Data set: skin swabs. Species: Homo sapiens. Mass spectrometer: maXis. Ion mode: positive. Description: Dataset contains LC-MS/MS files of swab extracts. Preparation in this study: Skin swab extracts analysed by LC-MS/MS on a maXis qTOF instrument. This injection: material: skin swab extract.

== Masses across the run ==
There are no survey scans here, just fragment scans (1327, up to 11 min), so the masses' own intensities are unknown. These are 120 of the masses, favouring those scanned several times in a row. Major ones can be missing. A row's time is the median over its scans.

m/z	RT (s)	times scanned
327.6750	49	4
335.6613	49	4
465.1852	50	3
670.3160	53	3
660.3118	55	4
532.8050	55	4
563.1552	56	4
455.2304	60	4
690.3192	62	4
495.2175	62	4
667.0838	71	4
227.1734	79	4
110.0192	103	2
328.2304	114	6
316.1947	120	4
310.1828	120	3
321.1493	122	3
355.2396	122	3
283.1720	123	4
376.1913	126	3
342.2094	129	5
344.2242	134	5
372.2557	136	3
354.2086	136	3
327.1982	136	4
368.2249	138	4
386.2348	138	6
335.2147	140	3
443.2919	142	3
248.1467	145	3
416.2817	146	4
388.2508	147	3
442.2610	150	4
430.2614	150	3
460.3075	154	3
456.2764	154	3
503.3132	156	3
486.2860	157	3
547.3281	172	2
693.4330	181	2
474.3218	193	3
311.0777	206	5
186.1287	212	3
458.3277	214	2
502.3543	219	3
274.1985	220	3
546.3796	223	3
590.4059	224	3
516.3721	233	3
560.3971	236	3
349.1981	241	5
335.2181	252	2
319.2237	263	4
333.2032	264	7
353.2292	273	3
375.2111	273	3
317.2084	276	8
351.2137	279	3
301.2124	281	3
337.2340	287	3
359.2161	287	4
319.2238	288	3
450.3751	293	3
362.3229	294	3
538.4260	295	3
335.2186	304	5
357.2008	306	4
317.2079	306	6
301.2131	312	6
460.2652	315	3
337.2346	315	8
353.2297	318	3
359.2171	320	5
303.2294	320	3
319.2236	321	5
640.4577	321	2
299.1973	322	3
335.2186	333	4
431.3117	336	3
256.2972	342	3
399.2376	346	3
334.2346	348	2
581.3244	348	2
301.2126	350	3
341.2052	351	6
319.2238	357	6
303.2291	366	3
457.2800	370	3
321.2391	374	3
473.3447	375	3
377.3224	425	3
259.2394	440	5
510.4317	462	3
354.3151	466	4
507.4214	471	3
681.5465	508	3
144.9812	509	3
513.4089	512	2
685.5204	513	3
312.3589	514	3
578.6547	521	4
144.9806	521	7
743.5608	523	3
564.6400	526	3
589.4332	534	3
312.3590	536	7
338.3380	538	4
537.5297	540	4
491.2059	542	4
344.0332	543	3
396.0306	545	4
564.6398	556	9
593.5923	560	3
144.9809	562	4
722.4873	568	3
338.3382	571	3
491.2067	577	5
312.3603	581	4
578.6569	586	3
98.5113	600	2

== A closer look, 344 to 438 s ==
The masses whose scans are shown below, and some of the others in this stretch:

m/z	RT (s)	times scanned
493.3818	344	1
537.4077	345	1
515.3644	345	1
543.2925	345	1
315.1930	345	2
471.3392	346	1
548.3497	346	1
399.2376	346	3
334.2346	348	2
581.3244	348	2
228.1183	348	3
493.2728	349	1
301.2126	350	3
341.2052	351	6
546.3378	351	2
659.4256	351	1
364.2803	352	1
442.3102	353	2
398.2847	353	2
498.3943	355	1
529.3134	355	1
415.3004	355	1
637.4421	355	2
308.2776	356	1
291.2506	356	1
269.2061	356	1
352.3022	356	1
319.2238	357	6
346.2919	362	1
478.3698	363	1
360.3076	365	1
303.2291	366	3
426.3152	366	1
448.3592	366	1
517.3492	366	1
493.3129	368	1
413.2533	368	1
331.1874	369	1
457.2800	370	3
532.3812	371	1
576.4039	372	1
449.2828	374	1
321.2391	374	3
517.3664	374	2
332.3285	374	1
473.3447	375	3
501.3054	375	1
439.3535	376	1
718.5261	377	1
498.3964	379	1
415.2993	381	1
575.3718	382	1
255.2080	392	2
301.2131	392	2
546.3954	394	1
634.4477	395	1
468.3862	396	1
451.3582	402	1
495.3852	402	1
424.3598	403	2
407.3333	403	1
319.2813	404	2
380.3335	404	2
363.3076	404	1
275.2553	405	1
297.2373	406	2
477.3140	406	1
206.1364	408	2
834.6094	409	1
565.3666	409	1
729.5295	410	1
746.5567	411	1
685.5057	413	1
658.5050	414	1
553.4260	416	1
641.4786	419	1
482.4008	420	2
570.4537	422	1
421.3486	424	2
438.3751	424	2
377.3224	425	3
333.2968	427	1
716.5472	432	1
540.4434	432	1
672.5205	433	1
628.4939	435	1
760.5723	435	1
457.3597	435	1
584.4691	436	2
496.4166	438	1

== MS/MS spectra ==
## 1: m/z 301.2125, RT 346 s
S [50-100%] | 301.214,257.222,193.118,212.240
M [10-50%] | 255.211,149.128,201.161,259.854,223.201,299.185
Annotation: Tentative composition C20H29O2+. A better scan would help confirm this. Much of the strong signal is not assigned to this ion.

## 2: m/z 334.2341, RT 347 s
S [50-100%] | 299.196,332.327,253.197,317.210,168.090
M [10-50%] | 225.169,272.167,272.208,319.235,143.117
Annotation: Tentative composition C20H32NO3+. A better scan would help confirm this. Much of the strong signal is not assigned to this ion.

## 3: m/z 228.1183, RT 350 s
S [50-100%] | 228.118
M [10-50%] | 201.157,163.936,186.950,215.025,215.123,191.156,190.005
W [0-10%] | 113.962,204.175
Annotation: Tentative composition C9H19NNaO4+. This ion alone may not settle the call.

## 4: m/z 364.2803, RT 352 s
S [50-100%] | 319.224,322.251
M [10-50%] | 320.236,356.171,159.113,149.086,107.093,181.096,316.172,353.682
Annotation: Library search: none. No confident formula. Losses from the precursor: C2H7N to 319.224.

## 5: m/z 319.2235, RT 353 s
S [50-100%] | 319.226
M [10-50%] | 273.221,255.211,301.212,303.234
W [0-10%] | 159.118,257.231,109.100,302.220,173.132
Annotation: Tentative composition C20H31O3+. Confidence 0.87.
Annotated peaks: 319.226 C20H31O3+ (precursor) | 273.221 C19H29O+ (CH2O2 lost) | 255.211 C19H27+ (CH2O2 + H2O lost) | 173.132 C13H17+ (C7H14O3 lost) | 159.118 C12H15+ (C8H16O3 lost) | 109.100 C8H13+

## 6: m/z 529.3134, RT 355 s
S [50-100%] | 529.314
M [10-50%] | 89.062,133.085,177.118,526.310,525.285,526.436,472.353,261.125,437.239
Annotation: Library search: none. No confident formula.

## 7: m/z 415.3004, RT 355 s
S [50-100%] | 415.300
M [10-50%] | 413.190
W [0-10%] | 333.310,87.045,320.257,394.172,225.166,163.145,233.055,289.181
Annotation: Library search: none. No confident formula. By mass alone: 87.045 C4H7O2+.

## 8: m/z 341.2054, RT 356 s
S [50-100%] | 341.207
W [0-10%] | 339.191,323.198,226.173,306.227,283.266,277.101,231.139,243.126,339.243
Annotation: Ion formula C20H30NaO3+; adduct and structure open. This ion alone may not settle the call.

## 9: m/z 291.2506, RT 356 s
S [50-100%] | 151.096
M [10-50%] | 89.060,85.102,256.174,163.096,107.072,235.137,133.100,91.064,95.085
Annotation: Tentative composition C16H35O4+. Confidence 0.65.
Annotated peaks: 163.096 C7H15O4+ (C9H20 lost) | 151.096 C6H15O4+ (C10H20 lost) | 133.100 C10H13+ | 95.085 C7H11+ | 85.102 C6H13+

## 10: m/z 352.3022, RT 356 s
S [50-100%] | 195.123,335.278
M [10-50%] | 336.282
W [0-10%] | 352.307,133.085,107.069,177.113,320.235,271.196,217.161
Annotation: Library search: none. No confident formula. Losses from the precursor: NH3 to 335.278. By mass alone: 107.069 C4H11O3+.

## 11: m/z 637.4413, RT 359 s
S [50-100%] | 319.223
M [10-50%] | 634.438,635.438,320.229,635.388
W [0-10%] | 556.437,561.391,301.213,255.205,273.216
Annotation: Tentative composition C40H61O6+. A better scan would help confirm this. Much of the strong signal is not assigned to this ion.

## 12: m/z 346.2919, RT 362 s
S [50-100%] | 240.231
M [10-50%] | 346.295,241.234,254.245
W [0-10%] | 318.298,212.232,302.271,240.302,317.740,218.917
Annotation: C19H40NO4+; most likely C19H39NO4 as [M+H]+. No structure assigned. Confidence 0.82.
Annotated peaks: 346.295 C19H40NO4+ (precursor) | 318.298 C18H40NO3+ (CO lost) | 254.245 C16H32NO+ (C3H8O3 lost) | 240.231 C15H30NO+ (C4H10O3 lost)
Ranked candidates for C19H39NO4 [M+H]+: CCCCCCCCCCCCN(C=O)CCOCCOCCO (in silico) 0.15 | something else 0.85

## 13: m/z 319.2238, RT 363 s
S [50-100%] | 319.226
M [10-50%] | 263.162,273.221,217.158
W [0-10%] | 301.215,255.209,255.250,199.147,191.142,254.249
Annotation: Ion formula C20H31O3+; adduct and structure open. Confidence 0.96.
Annotated peaks: 319.226 C20H31O3+ (precursor) | 301.215 C20H29O2+ (H2O lost) | 273.221 C19H29O+ (CH2O2 lost) | 263.162 C16H23O3+ (C4H8 lost) | 255.209 C19H27+ (CH2O2 + H2O lost) | 217.158 C15H21O+ (C5H10O2 lost) | 199.147 C15H19+ (C5H12O3 lost) | 191.142 C13H19O+ (C7H12O2 lost)

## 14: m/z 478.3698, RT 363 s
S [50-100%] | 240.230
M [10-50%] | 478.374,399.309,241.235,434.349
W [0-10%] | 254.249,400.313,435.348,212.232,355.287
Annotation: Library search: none. Formula candidates: C29H52NO2S+, score 0.23.

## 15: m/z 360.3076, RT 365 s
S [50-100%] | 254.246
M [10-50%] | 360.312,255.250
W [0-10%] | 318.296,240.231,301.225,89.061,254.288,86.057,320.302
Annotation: Tentative composition C20H42NO4+. Confidence 0.76.
Annotated peaks: 360.312 C20H42NO4+ (precursor) | 254.246 C16H32NO+ (C4H10O3 lost)

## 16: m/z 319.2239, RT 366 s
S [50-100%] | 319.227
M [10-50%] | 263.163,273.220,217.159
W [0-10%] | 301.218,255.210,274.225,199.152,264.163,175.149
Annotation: Ion formula C20H31O3+; adduct and structure open. Confidence 0.90.
Annotated peaks: 319.227 C20H31O3+ (precursor) | 301.218 C20H29O2+ (H2O lost) | 273.220 C19H29O+ (CH2O2 lost) | 263.163 C16H23O3+ (C4H8 lost) | 255.210 C19H27+ (CH2O2 + H2O lost) | 217.159 C15H21O+ (C5H10O2 lost) | 175.149 C13H19+ (C7H12O3 lost)

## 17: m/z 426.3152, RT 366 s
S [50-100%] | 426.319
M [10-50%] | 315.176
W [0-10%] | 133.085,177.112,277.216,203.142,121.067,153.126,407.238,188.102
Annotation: Tentative composition C22H45NNaO5+. This ion alone may not settle the call.

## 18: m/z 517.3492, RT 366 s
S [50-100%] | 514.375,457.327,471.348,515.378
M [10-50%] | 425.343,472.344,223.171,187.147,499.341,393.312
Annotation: C31H49O6+; most likely C31H48O6 as [M+H]+. No structure assigned. Confidence 0.73.
Annotated peaks: 499.341 C31H47O5+ (H2O lost) | 471.348 C30H47O4+ (CH2O2 lost) | 457.327 C29H45O4+ (C2H4O2 lost) | 425.343 C29H45O2+ (C2H4O4 lost) | 393.312 C28H41O+ (C3H8O5 lost) | 223.171 C14H23O2+ | 187.147 C14H19+
Ranked candidates for C31H48O6 [M+H]+: COC(=O)C12CCC(C)(C)CC1C1=CCC3C(C)(CC(=O)O)C(C(C)(C)C(=O)O)CCC3(C)C1(C)CC2 0.05 | C=C(C)C1CCC2(C(=O)OC)CCC3(C)C(CCC4C(C)(CC(=O)O)C(C(C)(C)C(=O)O)CCC43C)C12 0.05 | COC(=O)C(C)(C)C1CCC2(C)C(CC=C3C4CC(C)(C)CCC4(C(=O)O)CCC32C)C1(C)CC(=O)O (in silico) 0.05 | phytolaccagenic acid, COC(=O)C1(C)CCC2(C(=O)O)CCC3(C)C(=CCC4C5(C)CCC(O)C(C)(CO)C5CCC43C)C2C1 0.05 | something else 0.80

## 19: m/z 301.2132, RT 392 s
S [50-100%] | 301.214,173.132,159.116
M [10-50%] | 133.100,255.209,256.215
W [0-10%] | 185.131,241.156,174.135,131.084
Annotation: Ion formula C20H29O2+; adduct and structure open. Confidence 1.00.
Annotated peaks: 301.214 C20H29O2+ (precursor) | 255.209 C19H27+ (CH2O2 lost) | 241.156 C17H21O+ (C3H8O lost) | 185.131 C14H17+ (C6H12O2 lost) | 173.132 C13H17+ (C7H12O2 lost) | 159.116 C12H15+ (C8H14O2 lost) | 133.100 C10H13+ (C10H16O2 lost) | 131.084 C10H11+ (C10H18O2 lost)

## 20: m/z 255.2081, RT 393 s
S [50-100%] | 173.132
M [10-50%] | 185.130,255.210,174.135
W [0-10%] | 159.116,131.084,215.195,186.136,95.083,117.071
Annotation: Ion formula C19H27+; adduct and structure open. Confidence 1.00.
Annotated peaks: 255.210 C19H27+ (precursor) | 185.130 C14H17+ (C5H10 lost) | 173.132 C13H17+ (C6H10 lost) | 159.116 C12H15+ (C7H12 lost)

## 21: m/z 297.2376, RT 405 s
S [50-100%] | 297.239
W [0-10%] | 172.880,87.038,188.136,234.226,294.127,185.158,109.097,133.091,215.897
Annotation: Tentative composition C16H34NaO3+. This ion alone may not settle the call.

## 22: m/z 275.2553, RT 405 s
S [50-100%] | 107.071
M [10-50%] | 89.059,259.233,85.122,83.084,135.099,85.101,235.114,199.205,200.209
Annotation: Tentative composition C16H35O3+. Confidence 0.53.
Annotated peaks: 199.205 C13H27O+ (C3H8O2 lost) | 107.071 C4H11O3+ (C12H24 lost) | 85.101 C6H13+ (C10H22O3 lost) | 83.084 C6H11+
Ranked candidates for C16H34O3 [M+H]+: 2-(2-dodecoxyethoxy)ethanol, CCCCCCCCCCCCOCCOCCO 0.46 | something else 0.54

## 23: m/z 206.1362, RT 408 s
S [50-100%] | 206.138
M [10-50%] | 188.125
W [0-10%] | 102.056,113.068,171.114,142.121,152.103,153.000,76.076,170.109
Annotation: Ion formula C9H20NO4+; adduct and structure open. A better scan would help confirm this.

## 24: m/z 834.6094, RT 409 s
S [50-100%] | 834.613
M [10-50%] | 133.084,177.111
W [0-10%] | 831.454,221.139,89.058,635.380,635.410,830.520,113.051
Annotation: Tentative composition C48H84NO10+. This spectrum alone may not be enough to confirm it. Confidence 0.53.
Annotated peaks: 834.613 C48H84NO10+ (precursor) | 635.410 C36H59O9+ (C12H25NO lost) | 635.380 C35H55O10+ (C13H29N lost)

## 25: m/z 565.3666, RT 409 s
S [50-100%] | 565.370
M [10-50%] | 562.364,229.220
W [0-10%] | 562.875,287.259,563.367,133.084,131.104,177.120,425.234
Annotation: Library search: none. No confident formula.

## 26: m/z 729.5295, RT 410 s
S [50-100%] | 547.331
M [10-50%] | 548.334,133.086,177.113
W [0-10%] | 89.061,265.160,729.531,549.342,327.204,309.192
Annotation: C37H77O13+; most likely C37H76O13 as [M+H]+. No structure assigned. Confidence 0.81. Likely class: Organooxygen compounds.
Annotated peaks: 729.531 C37H77O13+ (precursor) | 547.331 C24H51O13+ (C13H26 lost) | 327.204 C14H31O8+ | 309.192 C14H29O7+ | 265.160 C19H21O+ | 177.113 C8H17O4+ | 133.086 C6H13O3+ | 89.061 C4H9O2+
Ranked candidates for C37H76O13 [M+H]+: CCCCCCCCCCCC(C)OCCOCCOCCOCCOCCOCCOCCOCCOCCOCCOCCOCCO (in silico) 0.12 | CCCCCCCCCCCCCOCCOCCOCCOCCOCCOCCOCCOCCOCCOCCOCCOCCO 0.08 | CCCCCCCC(CCCCC)OCCOCCOCCOCCOCCOCCOCCOCCOCCOCCOCCOCCO 0.04 | CCCCCCC(CCCCC)COCCOCCOCCOCCOCCOCCOCCOCCOCCOCCOCCOCCO 0.03 | something else 0.73

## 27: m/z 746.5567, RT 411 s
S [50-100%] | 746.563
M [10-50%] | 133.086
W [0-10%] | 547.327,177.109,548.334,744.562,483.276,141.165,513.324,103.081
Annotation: Elutes with scan 26, and together they fit one molecule, C37H76O13, as [M+H]+ there and [M+NH4]+ here. That would make the ion C37H80NO13+.

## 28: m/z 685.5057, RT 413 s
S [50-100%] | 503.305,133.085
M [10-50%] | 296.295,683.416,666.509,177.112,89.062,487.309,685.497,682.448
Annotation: Tentative composition C35H73O12+. A better scan would help confirm this. Much of the strong signal is not assigned to this ion.

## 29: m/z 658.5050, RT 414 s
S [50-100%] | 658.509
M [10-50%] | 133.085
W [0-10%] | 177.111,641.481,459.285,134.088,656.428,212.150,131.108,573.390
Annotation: Tentative composition C33H72NO11+. A better scan would help confirm this.

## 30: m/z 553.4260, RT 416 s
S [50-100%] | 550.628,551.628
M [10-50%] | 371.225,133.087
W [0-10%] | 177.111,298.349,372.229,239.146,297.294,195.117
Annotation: Tentative composition C29H61O9+. Much of the strong signal is not assigned to this ion.

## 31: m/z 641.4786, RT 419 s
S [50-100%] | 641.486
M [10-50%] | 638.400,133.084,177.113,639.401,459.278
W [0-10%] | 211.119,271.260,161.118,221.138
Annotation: Tentative composition C33H69O11+. A better scan would help confirm this.

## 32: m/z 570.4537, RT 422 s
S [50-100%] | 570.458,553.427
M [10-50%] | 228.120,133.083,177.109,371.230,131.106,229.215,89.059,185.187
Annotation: Tentative composition C36H60NO4+. A better scan would help confirm this.

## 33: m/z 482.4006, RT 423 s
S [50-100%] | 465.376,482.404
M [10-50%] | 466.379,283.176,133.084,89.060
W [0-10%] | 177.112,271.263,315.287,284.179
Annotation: C25H56NO7+; most likely C25H52O7 as [M+NH4]+. No structure assigned. Confidence 0.88.
Annotated peaks: 482.404 C25H56NO7+ (precursor) | 465.376 C25H53O7+ (NH3 lost) | 283.176 C12H27O7+ (C13H29N lost)
Ranked candidates for C25H52O7 [M+NH4]+: CCCCCCCCCCCCCOCCOCCOCCOCCOCCOCCO 0.33 | CC(C)CCCCCCCCCCOCCOCCOCCOCCOCCOCCO 0.15 | something else 0.52

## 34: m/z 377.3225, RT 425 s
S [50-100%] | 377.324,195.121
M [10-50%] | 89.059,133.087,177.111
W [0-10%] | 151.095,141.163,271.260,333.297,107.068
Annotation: C21H45O5+; most likely C21H44O5 as [M+H]+. No structure assigned. Confidence 0.94. Likely class: Organooxygen compounds.
Annotated peaks: 377.324 C21H45O5+ (precursor) | 333.297 C19H41O4+ (C2H4O lost) | 271.260 C17H35O2+ (C4H10O3 lost) | 195.121 C8H19O5+ (C13H26 lost) | 151.095 C6H15O4+ | 141.163 C10H21+ | 107.068 C4H11O3+
Ranked candidates for C21H44O5 [M+H]+: 2-[2-[2-(2-tridecoxyethoxy)ethoxy]ethoxy]ethanol, CCCCCCCCCCCCCOCCOCCOCCOCCO 0.43 | 2-[2-[2-[2-(11-methyldodecoxy)ethoxy]ethoxy]ethoxy]ethanol, CC(C)CCCCCCCCCCOCCOCCOCCOCCO 0.05 | something else 0.52

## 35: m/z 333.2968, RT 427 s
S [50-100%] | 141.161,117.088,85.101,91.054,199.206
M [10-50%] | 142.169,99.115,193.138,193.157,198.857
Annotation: Tentative composition C19H41O4+. A better scan would help confirm this.

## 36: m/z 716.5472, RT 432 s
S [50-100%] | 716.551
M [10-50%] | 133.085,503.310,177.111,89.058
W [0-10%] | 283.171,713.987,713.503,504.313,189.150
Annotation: Tentative composition C36H78NO12+. A better scan would help confirm this. Confidence 0.72.
Annotated peaks: 716.551 C36H78NO12+ (precursor) | 503.310 C22H47O12+ | 283.171 C19H23O2+ | 189.150 C10H21O3+ | 177.111 C8H17O4+ | 133.085 C6H13O3+ | 89.058 C4H9O2+
Ranked candidates for C36H74O12 [M+NH4]+: CCCCCCCCCCCCCCOCCOCCOCCOCCOCCOCCOCCOCCOCCOCCOCCO 0.13 | something else 0.87

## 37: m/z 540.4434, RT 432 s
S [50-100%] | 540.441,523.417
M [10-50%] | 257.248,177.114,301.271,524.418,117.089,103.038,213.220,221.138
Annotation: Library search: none. Formula candidates: C35H58NO3+, score 0.40. Losses from the precursor: NH3 to 523.417. By mass alone: 103.038 C4H7O3+.

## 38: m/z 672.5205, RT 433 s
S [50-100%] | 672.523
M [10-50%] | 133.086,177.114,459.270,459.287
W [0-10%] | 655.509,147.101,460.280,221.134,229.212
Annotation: Tentative composition C34H74NO11+. A better scan would help confirm this. Confidence 0.69.
Annotated peaks: 672.523 C34H74NO11+ (precursor) | 221.134 C17H17+ | 147.101 C7H15O3+ | 133.086 C6H13O3+

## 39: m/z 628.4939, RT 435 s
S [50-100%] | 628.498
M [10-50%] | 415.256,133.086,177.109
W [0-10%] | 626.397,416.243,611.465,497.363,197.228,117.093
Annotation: Tentatively CCCCCCCCCCCCCCOCCOCCOCCOCCOCCOCCOCCOCCOCCO or a related isomer (C32H66O10, [M+NH4]+). Confidence 0.68.
Annotated peaks: 628.498 C32H70NO10+ (precursor) | 611.465 C32H67O10+ (NH3 lost) | 497.363 C25H53O9+ (C7H17NO lost) | 415.256 C18H39O10+ | 197.228 C14H29+ | 133.086 C6H13O3+

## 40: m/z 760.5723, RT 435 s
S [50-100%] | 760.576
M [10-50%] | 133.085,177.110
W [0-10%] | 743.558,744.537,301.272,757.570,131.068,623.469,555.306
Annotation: Tentative composition C38H82NO13+. Confidence 0.58.
Annotated peaks: 760.576 C38H82NO13+ (precursor) | 744.537 C37H78NO13+ (CH4 lost) | 743.558 C38H79O13+ (NH3 lost) | 301.272 C18H37O3+ | 177.110 C8H17O4+ | 133.085 C6H13O3+ | 131.068 C6H11O3+

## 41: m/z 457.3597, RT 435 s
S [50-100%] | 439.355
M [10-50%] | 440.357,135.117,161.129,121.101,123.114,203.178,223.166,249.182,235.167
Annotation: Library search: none. Formula candidates: C25H49N2O5+, score 0.13.

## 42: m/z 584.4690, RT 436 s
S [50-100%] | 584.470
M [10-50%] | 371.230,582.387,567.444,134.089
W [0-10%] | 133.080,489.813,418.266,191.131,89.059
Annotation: Tentative composition C30H66NO9+. A better scan would help confirm this.

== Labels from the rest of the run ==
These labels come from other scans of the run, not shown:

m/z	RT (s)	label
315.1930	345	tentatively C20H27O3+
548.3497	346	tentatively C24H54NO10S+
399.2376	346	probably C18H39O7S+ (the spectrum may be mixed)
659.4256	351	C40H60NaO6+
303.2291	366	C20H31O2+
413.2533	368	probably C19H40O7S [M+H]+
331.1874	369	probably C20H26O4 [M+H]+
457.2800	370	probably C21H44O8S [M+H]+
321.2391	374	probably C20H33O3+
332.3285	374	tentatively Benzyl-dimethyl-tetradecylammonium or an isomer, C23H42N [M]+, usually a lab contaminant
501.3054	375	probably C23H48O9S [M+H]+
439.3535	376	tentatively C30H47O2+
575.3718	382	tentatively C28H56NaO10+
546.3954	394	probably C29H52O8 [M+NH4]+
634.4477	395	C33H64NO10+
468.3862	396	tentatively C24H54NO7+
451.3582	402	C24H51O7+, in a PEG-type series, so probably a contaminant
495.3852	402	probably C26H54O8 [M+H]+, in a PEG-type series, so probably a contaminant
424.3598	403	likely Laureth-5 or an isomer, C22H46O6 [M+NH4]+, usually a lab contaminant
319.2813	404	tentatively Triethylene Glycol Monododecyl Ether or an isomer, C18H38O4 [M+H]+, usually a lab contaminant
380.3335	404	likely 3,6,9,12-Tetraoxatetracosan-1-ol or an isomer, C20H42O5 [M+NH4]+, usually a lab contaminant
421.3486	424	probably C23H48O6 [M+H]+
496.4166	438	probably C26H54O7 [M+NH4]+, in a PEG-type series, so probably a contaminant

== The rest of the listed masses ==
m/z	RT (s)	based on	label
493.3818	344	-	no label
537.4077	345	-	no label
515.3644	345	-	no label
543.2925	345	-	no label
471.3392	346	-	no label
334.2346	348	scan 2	tentatively C20H32NO3+ (the spectrum may be mixed)
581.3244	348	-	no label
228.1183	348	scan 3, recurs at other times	tentatively C9H19NNaO4+ (perhaps background, or a peak's tail)
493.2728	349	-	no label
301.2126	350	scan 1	tentatively C20H29O2+ (the spectrum may be mixed)
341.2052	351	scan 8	probably C20H30NaO3+
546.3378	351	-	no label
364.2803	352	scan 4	no label
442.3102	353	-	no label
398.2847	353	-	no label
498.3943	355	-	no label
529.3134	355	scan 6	no label
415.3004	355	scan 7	no label
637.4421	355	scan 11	tentatively C40H61O6+ (the spectrum may be mixed)
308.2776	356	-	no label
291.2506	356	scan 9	tentatively C16H35O4+
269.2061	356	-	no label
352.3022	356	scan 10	no label
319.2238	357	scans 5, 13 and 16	tentatively C20H31O3+
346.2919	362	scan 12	probably C19H39NO4 [M+H]+
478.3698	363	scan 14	no label
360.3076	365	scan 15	tentatively C20H42NO4+
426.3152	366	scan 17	tentatively C22H45NNaO5+
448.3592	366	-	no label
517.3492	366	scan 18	probably C31H48O6 [M+H]+
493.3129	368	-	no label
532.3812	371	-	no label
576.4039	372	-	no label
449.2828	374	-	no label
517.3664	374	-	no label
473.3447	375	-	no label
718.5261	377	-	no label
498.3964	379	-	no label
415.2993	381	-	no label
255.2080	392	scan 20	C19H27+
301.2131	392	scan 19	C20H29O2+
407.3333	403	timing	probably [M+H]+ of the molecule that gives 424.3598 (likely Laureth-5 or an isomer), usually a lab contaminant
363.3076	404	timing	probably [M+H]+ of the molecule that gives 380.3335 (likely 3,6,9,12-Tetraoxatetracosan-1-ol or an isomer), usually a lab contaminant
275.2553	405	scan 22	tentatively C16H35O3+, in a PEG-type series, so probably a contaminant
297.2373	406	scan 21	tentatively C16H34NaO3+
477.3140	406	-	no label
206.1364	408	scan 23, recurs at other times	probably C9H20NO4+ (perhaps background, or a peak's tail)
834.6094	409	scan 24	tentatively C48H84NO10+
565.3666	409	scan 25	no label
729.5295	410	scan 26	probably C37H76O13 [M+H]+
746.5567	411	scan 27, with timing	probably [M+NH4]+ of the molecule that gives 729.5295 (C37H76O13)
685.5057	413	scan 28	tentatively C35H73O12+ (the spectrum may be mixed)
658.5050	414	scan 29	tentatively C33H72NO11+
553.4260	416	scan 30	tentatively C29H61O9+ (the spectrum may be mixed)
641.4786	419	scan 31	tentatively C33H69O11+
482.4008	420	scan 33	probably C25H52O7 [M+NH4]+
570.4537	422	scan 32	tentatively C36H60NO4+
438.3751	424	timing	probably [M+NH4]+ of the molecule that gives 421.3486 (C23H48O6)
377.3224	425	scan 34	probably C21H44O5 [M+H]+
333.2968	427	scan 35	tentatively C19H41O4+
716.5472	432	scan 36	tentatively C36H78NO12+, in a PEG-type series, so probably a contaminant
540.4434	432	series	likely an ethoxylated polymer, one of a series with steps of C2H4O
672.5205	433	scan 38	tentatively C34H74NO11+, in a PEG-type series, so probably a contaminant
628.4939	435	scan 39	tentatively CCCCCCCCCCCCCCOCCOCCOCCOCCOCCOCCOCCOCCOCCO or an isomer, C32H66O10 [M+NH4]+, usually a lab contaminant
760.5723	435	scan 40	tentatively C38H82NO13+, in a PEG-type series, so probably a contaminant
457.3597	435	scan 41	no label
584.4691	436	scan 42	tentatively C30H66NO9+, in a PEG-type series, so probably a contaminant

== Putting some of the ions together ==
- At 403 s, 2 masses probably come from one molecule, likely Laureth-5 or an isomer (C22H46O6), usually a lab contaminant: 424.3598 [M+NH4]+ and 407.3333 [M+H]+.
- At 404 s, 2 masses probably come from one molecule, likely 3,6,9,12-Tetraoxatetracosan-1-ol or an isomer (C20H42O5), usually a lab contaminant: 380.3335 [M+NH4]+ and 363.3076 [M+H]+.
- At 410 s, 2 masses probably come from one molecule, C37H76O13: 729.5295 [M+H]+ and 746.5567 [M+NH4]+.
- At 424 s, 2 masses probably come from one molecule, C23H48O6: 421.3486 [M+H]+ and 438.3751 [M+NH4]+.